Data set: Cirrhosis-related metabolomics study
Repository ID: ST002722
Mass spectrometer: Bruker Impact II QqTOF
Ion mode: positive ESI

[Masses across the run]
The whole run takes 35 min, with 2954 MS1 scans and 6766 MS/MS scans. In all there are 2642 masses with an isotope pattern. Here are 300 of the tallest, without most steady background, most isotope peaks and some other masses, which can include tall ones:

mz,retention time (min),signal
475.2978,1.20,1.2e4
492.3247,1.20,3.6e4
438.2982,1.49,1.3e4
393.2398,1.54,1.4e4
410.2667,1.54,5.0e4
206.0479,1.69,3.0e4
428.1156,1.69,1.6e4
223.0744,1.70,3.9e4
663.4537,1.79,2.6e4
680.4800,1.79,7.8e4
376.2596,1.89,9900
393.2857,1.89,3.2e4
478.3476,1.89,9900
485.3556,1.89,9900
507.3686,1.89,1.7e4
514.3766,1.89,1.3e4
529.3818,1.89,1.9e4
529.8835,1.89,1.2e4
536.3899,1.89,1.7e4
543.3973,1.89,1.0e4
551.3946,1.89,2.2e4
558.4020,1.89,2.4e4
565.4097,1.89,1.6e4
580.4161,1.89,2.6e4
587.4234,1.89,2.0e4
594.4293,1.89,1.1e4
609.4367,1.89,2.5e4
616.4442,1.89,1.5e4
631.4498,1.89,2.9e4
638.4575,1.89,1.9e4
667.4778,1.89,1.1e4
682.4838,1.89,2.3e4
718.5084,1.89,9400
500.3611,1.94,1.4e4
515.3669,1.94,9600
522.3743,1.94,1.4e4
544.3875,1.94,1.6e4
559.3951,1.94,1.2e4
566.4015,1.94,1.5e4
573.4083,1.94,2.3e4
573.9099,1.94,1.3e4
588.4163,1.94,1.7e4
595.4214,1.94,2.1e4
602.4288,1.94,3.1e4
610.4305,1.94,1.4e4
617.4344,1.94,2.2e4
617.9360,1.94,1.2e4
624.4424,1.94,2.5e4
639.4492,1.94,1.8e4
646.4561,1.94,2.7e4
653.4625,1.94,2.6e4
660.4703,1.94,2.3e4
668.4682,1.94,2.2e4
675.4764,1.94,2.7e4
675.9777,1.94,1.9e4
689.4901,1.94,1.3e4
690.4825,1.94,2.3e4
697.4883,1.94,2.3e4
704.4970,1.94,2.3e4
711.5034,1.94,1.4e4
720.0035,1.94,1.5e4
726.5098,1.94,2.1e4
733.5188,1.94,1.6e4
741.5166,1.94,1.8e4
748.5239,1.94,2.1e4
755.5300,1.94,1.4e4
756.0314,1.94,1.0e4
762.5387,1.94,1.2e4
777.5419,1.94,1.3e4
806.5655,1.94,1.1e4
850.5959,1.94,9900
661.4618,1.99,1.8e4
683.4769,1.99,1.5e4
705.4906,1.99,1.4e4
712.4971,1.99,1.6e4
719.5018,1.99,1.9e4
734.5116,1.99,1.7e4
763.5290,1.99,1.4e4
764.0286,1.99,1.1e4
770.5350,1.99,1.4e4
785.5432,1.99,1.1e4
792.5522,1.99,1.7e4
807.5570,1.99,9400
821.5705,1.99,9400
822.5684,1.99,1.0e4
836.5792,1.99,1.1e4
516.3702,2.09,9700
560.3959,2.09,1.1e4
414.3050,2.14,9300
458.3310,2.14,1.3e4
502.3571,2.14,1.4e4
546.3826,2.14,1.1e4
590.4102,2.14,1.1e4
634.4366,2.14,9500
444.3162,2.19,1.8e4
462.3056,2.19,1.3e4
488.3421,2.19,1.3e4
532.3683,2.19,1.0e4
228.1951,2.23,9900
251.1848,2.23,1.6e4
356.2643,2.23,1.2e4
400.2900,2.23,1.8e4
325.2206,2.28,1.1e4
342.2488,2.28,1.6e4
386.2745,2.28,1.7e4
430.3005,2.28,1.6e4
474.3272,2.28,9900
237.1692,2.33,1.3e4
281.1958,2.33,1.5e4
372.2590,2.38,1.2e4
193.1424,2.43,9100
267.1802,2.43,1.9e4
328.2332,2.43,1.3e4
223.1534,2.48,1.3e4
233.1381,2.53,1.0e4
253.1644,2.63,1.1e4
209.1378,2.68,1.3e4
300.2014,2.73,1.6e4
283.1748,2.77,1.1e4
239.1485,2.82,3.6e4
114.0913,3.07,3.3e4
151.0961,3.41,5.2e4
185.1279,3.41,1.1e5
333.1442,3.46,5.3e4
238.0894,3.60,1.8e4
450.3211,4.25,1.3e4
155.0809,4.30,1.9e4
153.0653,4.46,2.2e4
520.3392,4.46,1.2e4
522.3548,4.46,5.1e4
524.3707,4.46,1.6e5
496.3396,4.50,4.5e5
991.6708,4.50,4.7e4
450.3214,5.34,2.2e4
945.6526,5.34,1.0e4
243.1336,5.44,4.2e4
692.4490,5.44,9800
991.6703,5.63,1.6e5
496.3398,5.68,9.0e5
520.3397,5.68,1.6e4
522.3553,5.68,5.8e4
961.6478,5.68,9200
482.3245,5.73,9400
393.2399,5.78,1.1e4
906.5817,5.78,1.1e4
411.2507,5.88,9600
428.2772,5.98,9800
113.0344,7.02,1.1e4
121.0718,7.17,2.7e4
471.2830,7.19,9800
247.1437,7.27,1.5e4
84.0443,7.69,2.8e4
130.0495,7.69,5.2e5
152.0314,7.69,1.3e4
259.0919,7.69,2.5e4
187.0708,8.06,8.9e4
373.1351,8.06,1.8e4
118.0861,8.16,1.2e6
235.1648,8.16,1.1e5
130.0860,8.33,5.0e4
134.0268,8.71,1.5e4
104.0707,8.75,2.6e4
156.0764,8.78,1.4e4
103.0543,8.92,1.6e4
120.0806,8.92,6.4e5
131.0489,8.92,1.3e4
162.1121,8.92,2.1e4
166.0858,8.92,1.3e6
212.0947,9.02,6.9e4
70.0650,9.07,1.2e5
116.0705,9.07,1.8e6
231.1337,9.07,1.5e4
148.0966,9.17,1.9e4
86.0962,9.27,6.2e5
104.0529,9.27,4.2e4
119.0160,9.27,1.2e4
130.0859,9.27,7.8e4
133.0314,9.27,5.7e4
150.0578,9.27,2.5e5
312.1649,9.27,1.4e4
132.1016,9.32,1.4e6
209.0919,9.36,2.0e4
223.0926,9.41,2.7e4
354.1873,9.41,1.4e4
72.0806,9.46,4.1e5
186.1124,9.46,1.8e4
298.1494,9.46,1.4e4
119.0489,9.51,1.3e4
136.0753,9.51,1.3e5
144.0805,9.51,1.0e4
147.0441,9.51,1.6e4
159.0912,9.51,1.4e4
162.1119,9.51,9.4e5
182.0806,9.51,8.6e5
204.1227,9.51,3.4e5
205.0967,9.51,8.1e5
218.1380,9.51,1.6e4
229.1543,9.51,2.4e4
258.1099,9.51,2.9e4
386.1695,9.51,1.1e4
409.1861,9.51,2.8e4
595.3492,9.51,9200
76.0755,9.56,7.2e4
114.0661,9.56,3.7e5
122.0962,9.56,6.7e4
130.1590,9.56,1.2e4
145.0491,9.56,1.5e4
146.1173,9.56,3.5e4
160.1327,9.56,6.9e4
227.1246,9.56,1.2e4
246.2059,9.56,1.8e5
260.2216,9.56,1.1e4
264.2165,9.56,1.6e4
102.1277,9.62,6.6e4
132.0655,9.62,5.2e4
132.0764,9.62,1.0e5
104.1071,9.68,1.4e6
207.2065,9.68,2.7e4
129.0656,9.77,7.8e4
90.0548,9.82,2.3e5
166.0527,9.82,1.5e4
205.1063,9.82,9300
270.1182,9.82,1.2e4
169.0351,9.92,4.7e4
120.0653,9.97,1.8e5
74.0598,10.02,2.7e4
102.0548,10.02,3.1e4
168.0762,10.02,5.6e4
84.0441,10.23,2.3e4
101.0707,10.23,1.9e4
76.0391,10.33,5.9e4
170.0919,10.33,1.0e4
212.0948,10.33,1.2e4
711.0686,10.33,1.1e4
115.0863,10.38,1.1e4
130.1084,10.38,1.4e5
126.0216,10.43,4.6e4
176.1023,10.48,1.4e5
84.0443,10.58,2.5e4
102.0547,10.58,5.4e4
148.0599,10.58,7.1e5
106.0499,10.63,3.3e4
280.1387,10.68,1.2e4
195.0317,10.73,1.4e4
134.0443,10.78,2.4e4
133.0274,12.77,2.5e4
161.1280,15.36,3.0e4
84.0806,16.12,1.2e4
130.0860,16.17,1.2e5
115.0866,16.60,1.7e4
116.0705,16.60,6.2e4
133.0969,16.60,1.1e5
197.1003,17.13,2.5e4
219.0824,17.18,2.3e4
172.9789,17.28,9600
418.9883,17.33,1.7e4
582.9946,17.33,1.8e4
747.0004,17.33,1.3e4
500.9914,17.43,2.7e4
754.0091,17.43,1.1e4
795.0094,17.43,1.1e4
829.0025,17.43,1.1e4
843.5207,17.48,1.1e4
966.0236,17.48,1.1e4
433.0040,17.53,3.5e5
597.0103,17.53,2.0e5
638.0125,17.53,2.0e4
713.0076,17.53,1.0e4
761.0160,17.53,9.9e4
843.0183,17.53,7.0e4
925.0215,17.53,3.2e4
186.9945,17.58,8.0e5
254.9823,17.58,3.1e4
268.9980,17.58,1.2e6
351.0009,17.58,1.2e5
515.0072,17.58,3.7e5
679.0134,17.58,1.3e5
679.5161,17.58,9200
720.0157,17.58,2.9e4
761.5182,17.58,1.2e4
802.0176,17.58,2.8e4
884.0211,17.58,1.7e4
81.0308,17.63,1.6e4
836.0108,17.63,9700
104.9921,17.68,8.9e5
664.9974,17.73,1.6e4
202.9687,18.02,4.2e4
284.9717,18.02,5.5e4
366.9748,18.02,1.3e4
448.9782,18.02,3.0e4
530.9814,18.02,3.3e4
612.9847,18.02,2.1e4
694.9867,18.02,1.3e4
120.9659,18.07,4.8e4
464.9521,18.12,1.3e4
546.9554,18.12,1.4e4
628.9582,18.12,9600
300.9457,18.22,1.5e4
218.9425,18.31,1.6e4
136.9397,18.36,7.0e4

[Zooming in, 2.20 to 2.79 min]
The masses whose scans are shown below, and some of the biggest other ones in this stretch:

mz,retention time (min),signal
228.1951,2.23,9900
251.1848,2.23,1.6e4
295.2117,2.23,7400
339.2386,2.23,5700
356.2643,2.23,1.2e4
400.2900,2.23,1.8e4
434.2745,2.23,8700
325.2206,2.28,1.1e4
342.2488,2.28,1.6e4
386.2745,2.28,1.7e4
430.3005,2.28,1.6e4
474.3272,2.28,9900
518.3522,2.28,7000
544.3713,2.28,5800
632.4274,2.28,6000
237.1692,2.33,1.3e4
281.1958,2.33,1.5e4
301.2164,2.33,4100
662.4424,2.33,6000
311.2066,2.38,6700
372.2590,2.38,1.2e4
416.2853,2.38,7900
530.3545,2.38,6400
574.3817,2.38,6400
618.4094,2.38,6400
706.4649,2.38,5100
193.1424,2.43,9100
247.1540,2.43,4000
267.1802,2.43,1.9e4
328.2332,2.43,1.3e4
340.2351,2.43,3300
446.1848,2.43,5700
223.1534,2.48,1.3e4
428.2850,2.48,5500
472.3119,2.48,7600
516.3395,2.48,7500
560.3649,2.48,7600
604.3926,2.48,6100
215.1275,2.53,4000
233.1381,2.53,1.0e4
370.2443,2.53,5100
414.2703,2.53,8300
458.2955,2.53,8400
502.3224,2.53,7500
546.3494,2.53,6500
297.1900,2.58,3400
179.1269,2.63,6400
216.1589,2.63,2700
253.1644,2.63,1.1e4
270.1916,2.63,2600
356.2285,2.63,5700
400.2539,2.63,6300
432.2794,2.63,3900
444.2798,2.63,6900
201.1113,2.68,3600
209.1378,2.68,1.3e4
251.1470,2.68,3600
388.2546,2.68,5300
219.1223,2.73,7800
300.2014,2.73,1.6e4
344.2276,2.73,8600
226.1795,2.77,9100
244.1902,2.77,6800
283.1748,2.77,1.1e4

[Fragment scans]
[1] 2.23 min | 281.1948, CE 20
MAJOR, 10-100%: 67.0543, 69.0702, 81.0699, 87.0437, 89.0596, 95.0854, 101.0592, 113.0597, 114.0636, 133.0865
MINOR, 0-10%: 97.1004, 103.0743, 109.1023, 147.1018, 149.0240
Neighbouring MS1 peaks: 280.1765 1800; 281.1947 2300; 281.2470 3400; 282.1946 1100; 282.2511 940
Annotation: Likely formula C13H28O6 ([M+H]+, ion C13H29O6+). Another ion of the same compound would help confirm this. Estimated probability 0.84. The spectrum may be mixed.

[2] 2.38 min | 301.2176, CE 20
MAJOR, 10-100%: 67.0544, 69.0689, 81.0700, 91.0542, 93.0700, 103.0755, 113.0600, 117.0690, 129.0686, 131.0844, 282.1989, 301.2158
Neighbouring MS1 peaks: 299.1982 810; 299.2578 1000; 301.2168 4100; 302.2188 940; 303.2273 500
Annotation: Tentative composition C20H29O2+. Estimated probability 0.87.

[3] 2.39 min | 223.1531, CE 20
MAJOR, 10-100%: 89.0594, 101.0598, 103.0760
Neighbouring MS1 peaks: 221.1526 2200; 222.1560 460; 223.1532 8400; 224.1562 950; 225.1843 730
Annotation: Likely formula C10H22O5 ([M+H]+, ion C10H23O5+). Estimated probability 0.94.
Possible structures for C10H22O5 [M+H]+ (probability): Tetraglyme, COCCOCCOCCOCCOC: 13%; not listed: 87%

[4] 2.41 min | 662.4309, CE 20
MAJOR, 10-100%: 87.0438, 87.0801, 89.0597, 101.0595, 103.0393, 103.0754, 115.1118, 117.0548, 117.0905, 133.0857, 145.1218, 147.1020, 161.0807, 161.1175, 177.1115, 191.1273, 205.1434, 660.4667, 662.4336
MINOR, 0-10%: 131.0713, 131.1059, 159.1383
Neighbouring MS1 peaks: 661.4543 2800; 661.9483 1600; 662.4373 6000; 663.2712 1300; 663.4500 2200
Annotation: Tentative composition C30H64NO14+. This spectrum alone may not be enough to confirm it. Estimated probability 0.54. The spectrum may be mixed.
Possible structures for C30H60O14 [M+NH4]+ (probability): CCCCCC(=O)OCCOCCOCCOCCOCCOCCOCCOCCOCCOCCOCCOCCO: 33%; not listed: 67%

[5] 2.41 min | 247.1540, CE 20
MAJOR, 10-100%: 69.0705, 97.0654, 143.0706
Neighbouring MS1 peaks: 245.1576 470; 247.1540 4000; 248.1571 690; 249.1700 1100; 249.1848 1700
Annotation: Likely formula C12H22O5 ([M+H]+, ion C12H23O5+). Estimated probability 0.93.
Possible structures for C12H22O5 [M+H]+ (probability): 7-(5-hydroxypentoxy)-7-oxoheptanoic acid, O=C(O)CCCCCC(=O)OCCCCCO: 20%; CC(C)(CO)COC(=O)CCCCCC(=O)O (in silico): 14%; not listed: 66%

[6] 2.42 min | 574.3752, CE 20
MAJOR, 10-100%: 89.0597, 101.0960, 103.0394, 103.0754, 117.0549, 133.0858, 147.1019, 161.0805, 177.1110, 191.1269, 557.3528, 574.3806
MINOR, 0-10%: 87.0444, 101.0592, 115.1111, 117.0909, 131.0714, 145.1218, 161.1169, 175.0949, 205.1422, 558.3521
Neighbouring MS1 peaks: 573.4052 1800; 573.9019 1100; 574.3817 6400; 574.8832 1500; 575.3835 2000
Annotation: Likely formula C26H52O12 ([M+NH4]+, ion C26H56NO12+). A better scan would help confirm this. Estimated probability 0.74.
Possible structures for C26H52O12 [M+NH4]+ (probability): COCCOCCOCCOCCOCCOCCOCCOCCOCCOCCC(=O)OC(C)(C)C: 5%; CCOCCOCCOCCOCCOCCOCCOCCOCCOCCOCC(=O)OC(C)(C)C: 4%; CCCCOCCOCCOCCOCCOCCOCCOCCOCCOCCOCCC(=O)OC: 3%; not listed: 88%

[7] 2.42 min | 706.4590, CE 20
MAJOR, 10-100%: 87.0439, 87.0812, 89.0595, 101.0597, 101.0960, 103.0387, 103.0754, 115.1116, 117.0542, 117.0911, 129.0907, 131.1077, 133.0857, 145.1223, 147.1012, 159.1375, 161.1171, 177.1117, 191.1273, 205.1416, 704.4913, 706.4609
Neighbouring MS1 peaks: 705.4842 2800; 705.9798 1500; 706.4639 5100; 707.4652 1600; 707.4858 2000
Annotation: Tentative composition C32H68NO15+. This spectrum alone may not be enough to confirm it. Estimated probability 0.61. The spectrum may be mixed.

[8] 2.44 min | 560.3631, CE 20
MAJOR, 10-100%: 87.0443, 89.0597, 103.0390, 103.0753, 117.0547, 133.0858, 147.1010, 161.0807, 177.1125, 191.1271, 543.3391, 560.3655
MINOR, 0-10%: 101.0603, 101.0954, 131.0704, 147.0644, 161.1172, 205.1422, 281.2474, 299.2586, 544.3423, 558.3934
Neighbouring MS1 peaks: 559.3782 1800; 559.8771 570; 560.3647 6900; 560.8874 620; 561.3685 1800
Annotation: Tentative composition C25H54NO12+. Estimated probability 0.69.
Possible structures for C25H50O12 [M+NH4]+ (probability): CCCCOCCOCCOCCOCCOCCOCCOCCOCCOCCOCC(=O)OC: 19%; COCCOCCOCCOCCOCCOCCOCCOCCOCCOCC(=O)OC(C)(C)C: 18%; not listed: 63%

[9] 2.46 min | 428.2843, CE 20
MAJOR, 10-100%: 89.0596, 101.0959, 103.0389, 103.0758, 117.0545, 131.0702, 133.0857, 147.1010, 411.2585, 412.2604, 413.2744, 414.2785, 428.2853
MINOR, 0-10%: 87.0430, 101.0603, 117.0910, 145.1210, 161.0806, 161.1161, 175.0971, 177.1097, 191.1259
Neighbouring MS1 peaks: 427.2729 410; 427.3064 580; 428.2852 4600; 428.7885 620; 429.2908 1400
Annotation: Tentative composition C19H42NO9+. This spectrum alone may not be enough to confirm it. Estimated probability 0.66.

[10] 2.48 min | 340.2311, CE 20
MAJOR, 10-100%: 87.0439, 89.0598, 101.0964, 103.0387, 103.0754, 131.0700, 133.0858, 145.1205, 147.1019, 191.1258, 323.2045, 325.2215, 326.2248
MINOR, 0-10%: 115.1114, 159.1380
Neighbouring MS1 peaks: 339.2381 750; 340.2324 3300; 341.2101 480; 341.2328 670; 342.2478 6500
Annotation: Tentative composition C15H34NO7+. Another ion of the same compound would help confirm this. Estimated probability 0.79.

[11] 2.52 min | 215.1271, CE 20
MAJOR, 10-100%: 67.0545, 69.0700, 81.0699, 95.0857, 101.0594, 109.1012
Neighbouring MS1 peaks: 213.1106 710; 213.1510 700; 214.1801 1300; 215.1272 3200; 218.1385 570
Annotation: Likely formula C11H18O4 ([M+H]+, ion C11H19O4+). A better scan would help confirm this. Estimated probability 0.89.

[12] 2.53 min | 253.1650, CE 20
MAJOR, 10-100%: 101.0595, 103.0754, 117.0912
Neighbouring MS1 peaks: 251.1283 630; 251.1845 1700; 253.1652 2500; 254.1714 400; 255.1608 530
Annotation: Tentative composition C11H25O6+. A better scan would help confirm this. Estimated probability 0.78.
Possible structures for C11H24O6 [M+H]+ (probability): 1,2,4,5,6-pentamethoxyhexan-3-ol, COCC(OC)C(O)C(OC)C(COC)OC: 11%; 1,3,4,5,6-pentamethoxyhexan-2-ol, COCC(O)C(OC)C(OC)C(COC)OC: 3%; not listed: 86%

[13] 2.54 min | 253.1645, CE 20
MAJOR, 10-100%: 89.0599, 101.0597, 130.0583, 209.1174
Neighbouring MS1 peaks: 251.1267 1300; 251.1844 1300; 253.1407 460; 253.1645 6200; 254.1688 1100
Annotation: Likely formula C11H24O6 ([M+H]+, ion C11H25O6+). A better scan would help confirm this. Estimated probability 0.77.
Possible structures for C11H24O6 [M+H]+ (probability): COCCOCCOCOCCOCCOC: 19%; 2,5,8,11,14-Pentaoxahexadecan-16-ol, COCCOCCOCCOCCOCCO: 4%; not listed: 77%

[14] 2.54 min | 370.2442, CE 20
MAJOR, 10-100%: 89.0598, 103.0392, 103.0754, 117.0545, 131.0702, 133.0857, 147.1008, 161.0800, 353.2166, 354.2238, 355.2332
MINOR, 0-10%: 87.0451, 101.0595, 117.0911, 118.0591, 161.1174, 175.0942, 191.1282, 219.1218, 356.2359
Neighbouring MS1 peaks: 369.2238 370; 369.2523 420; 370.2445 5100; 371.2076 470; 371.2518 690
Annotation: Likely formula C16H32O8 ([M+NH4]+, ion C16H36NO8+). A better scan would help confirm this. Estimated probability 0.90.

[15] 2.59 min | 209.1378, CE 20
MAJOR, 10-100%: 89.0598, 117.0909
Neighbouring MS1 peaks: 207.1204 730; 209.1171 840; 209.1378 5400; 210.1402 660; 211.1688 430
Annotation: Tentative composition C9H21O5+. Estimated probability 0.81.

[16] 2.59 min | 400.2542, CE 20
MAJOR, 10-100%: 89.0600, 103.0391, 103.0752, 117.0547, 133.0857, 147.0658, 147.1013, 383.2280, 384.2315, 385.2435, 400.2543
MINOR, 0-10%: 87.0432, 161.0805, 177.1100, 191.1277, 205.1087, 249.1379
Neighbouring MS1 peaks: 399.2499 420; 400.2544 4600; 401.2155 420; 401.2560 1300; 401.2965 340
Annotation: Tentative composition C17H38NO9+. Estimated probability 0.63.
Possible structures for C17H34O9 [M+NH4]+ (probability): CCOCCOCCOCCOCCOCCOCCOCC(=O)OC: 18%; CCOC(=O)COCCOCCOCCOCCOCCOCCOC: 6%; not listed: 76%

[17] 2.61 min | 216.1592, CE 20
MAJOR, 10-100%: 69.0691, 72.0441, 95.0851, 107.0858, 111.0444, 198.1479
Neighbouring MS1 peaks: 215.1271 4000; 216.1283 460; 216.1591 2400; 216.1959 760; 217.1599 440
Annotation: Likely formula C11H21NO3 ([M+H]+, ion C11H22NO3+). A better scan would help confirm this. Estimated probability 0.90.
Possible structures for C11H21NO3 [M+H]+ (probability): CN(C)C(=O)CCCCCCCC(=O)O (in silico): 14%; not listed: 86%

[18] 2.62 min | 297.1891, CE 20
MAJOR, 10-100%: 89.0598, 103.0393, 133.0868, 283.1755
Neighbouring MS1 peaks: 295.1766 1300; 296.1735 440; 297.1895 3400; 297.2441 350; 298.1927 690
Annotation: Tentatively hexaethylene glycol monomethyl ether, COCCOCCOCCOCCOCCOCCO (C13H28O7, [M+H]+). A better scan would help confirm this. Estimated probability 0.59.
Possible structures for C13H28O7 [M+H]+ (probability): hexaethylene glycol monomethyl ether, COCCOCCOCCOCCOCCOCCO: 59%; not listed: 41%

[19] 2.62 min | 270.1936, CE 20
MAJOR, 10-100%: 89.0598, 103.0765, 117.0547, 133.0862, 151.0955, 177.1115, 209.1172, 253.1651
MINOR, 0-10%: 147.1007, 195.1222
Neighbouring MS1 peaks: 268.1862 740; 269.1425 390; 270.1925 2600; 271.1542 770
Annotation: Elutes with scan 13, and the two masses fit one molecule, C11H24O6, as [M+H]+ there and [M+NH4]+ here. So this ion is probably C11H28NO6+.

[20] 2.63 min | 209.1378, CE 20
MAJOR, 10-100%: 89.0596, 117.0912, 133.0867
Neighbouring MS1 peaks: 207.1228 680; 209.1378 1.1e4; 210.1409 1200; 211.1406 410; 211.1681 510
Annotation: Composition C9H21O5+; not identified further. Estimated probability 0.99.
Possible structures for C9H20O5 [M+H]+ (probability): COCCOCCOCCOCCO: 11%; not listed: 89%

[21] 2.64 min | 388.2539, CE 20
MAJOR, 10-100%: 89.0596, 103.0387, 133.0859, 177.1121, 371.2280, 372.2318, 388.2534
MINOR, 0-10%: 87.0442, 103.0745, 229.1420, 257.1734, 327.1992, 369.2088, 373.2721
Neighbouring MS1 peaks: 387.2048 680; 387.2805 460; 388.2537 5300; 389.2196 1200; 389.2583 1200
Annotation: Likely Octaethylene glycol, OCCOCCOCCOCCOCCOCCOCCOCCO (C16H34O9, [M+NH4]+). Estimated probability 0.90.
Possible structures for C16H34O9 [M+NH4]+ (probability): Octaethylene glycol, OCCOCCOCCOCCOCCOCCOCCOCCO: 90%; not listed: 10%

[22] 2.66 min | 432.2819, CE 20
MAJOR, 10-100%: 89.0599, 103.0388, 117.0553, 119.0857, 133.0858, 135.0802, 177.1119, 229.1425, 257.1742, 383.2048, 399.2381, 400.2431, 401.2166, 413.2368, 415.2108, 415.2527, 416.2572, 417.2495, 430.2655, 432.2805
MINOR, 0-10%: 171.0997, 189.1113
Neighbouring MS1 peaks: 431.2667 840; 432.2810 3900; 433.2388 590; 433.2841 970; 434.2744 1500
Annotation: Likely Nonaethylene glycol, OCCOCCOCCOCCOCCOCCOCCOCCOCCO (C18H38O10, [M+NH4]+). Estimated probability 0.76.
Possible structures for C18H38O10 [M+NH4]+ (probability): Nonaethylene glycol, OCCOCCOCCOCCOCCOCCOCCOCCOCCO: 76%; not listed: 24%

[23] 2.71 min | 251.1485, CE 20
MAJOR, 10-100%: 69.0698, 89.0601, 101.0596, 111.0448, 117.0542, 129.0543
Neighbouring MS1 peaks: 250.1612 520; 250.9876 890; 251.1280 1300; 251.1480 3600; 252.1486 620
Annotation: Tentative composition C11H23O6+. Another ion of the same compound would help confirm this. Estimated probability 0.86.

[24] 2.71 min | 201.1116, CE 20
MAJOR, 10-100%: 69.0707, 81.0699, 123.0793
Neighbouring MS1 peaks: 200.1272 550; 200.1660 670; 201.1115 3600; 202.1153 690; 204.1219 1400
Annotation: Tentative composition C10H17O4+. Estimated probability 0.90.
Possible structures for C10H16O4 [M+H]+ (probability): (5-acetyloxy-3-methylpent-3-enyl) acetate, CC(=O)OCC=C(C)CCOC(C)=O: 22%; dimethyl 2-cyclopentylpropanedioate, COC(=O)C(C(=O)OC)C1CCCC1: 6%; CC1(C)OC2CCC3(CO3)C(O)C2O1: 6%; CCC(C)C(O)C1=C(C)C(O)OC1=O: 5%; not listed: 61%

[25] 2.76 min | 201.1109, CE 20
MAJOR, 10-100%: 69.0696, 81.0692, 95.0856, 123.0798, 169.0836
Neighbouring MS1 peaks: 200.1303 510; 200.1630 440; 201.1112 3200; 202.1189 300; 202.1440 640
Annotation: Likely formula C10H16O4 ([M+H]+, ion C10H17O4+). A better scan would help confirm this. Estimated probability 0.85.

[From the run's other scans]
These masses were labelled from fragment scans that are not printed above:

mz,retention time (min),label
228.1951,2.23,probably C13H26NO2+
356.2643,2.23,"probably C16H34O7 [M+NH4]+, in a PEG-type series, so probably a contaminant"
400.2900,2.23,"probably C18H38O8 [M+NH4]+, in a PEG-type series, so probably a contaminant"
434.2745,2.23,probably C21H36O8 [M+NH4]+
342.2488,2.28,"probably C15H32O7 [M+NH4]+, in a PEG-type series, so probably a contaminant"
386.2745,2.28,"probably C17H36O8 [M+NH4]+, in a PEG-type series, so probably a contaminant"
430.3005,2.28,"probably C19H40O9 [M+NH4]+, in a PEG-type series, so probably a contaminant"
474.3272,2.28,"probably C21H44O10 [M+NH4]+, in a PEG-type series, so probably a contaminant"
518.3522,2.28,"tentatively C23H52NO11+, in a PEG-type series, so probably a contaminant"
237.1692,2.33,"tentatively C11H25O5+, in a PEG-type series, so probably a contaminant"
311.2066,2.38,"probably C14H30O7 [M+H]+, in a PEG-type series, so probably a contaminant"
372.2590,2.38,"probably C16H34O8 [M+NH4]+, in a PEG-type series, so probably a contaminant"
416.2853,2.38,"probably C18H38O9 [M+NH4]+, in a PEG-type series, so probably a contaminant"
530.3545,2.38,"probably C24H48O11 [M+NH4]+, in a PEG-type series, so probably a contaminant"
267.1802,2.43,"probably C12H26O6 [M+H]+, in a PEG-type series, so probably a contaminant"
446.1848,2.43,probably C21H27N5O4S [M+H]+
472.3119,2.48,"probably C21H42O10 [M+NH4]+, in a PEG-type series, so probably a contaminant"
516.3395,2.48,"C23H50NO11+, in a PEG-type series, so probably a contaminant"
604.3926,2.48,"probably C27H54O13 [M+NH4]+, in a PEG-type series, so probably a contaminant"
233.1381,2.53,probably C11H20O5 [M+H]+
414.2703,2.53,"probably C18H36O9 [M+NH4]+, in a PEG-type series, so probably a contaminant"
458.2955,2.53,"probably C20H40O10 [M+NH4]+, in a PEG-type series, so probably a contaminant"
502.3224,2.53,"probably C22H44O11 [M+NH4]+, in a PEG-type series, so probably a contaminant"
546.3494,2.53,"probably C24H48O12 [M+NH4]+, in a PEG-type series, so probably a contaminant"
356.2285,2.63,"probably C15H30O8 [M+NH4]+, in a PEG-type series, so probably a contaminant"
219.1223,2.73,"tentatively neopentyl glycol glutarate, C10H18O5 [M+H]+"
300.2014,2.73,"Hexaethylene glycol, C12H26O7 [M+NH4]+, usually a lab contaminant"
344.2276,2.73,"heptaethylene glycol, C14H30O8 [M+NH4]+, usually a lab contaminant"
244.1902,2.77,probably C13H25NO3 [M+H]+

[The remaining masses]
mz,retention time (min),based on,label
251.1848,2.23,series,"likely an ethoxylated polymer, one of a series 44.026 Da apart in neutral mass"
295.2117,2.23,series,"likely an ethoxylated polymer, one of a series 44.026 Da apart in neutral mass"
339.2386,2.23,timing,"probably [M+H]+ of the molecule that gives 356.2643 (C16H34O7), in a PEG-type series, so probably a contaminant"
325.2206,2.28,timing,"probably [M+H]+ of the molecule that gives 342.2488 (C15H32O7), in a PEG-type series, so probably a contaminant"
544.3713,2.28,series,"likely an ethoxylated polymer, one of a series 44.026 Da apart in neutral mass"
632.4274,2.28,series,"likely an ethoxylated polymer, one of a series 44.026 Da apart in neutral mass"
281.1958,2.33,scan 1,"probably C13H28O6 [M+H]+ (the spectrum may be mixed), in a PEG-type series, so probably a contaminant"
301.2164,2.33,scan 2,tentatively C20H29O2+
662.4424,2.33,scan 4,"tentatively C30H64NO14+ (the spectrum may be mixed), in a PEG-type series, so probably a contaminant"
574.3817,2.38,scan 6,"probably C26H52O12 [M+NH4]+, in a PEG-type series, so probably a contaminant"
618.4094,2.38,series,"likely an ethoxylated polymer, one of a series 44.026 Da apart in neutral mass"
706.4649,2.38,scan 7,"tentatively C32H68NO15+ (the spectrum may be mixed), in a PEG-type series, so probably a contaminant"
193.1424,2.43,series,"likely an ethoxylated polymer, one of a series 44.026 Da apart in neutral mass"
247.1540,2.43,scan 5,probably C12H22O5 [M+H]+
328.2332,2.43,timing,"probably [M+NH4]+ of the molecule that gives 311.2066 (C14H30O7), in a PEG-type series, so probably a contaminant"
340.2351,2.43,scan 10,"tentatively C15H34NO7+, in a PEG-type series, so probably a contaminant"
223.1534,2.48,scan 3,"probably C10H22O5 [M+H]+, in a PEG-type series, so probably a contaminant"
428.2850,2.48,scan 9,"tentatively C19H42NO9+, in a PEG-type series, so probably a contaminant"
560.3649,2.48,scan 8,"tentatively C25H54NO12+, in a PEG-type series, so probably a contaminant"
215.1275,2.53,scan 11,probably C11H18O4 [M+H]+
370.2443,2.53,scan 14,"probably C16H32O8 [M+NH4]+, in a PEG-type series, so probably a contaminant"
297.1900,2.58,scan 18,"tentatively hexaethylene glycol monomethyl ether, C13H28O7 [M+H]+, usually a lab contaminant"
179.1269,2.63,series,"likely an ethoxylated polymer, one of a series 44.026 Da apart in neutral mass"
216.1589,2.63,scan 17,probably C11H21NO3 [M+H]+
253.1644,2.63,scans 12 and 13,probably C11H24O6 [M+H]+
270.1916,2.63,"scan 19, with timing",probably [M+NH4]+ of the molecule that gives 253.1644 (C11H24O6)
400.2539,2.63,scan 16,"tentatively C17H38NO9+, in a PEG-type series, so probably a contaminant"
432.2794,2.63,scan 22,"likely Nonaethylene glycol, C18H38O10 [M+NH4]+, usually a lab contaminant"
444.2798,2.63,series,"likely an ethoxylated polymer, one of a series 44.026 Da apart in neutral mass"
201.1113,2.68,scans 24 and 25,probably C10H16O4 [M+H]+
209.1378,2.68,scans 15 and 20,tentatively C9H21O5+
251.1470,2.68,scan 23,tentatively C11H23O6+
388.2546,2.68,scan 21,"likely Octaethylene glycol, C16H34O9 [M+NH4]+, usually a lab contaminant"
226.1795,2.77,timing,probably [M+H-H2O]+ of the molecule that gives 244.1902 (C13H25NO3)
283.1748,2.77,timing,"probably [M+H]+ of the molecule that gives 300.2014 (Hexaethylene glycol), usually a lab contaminant"

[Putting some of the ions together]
- At 2.23 min, 2 masses probably come from one molecule, C16H34O7, in a PEG-type series, so probably a contaminant: 356.2643 [M+NH4]+ and 339.2386 [M+H]+.
- At 2.28 min, 2 masses probably come from one molecule, C15H32O7, in a PEG-type series, so probably a contaminant: 342.2488 [M+NH4]+ and 325.2206 [M+H]+.
- At 2.38 min, 2 masses probably come from one molecule, C14H30O7, in a PEG-type series, so probably a contaminant: 311.2066 [M+H]+ and 328.2332 [M+NH4]+.
- At 2.63 min, 2 masses probably come from one molecule, C11H24O6: 253.1644 [M+H]+ and 270.1916 [M+NH4]+.
- At 2.73 min, 2 masses probably come from one molecule, Hexaethylene glycol (C12H26O7), usually a lab contaminant: 300.2014 [M+NH4]+ and 283.1748 [M+H]+.
- At 2.77 min, 2 masses probably come from one molecule, C13H25NO3: 244.1902 [M+H]+ and 226.1795 [M+H-H2O]+.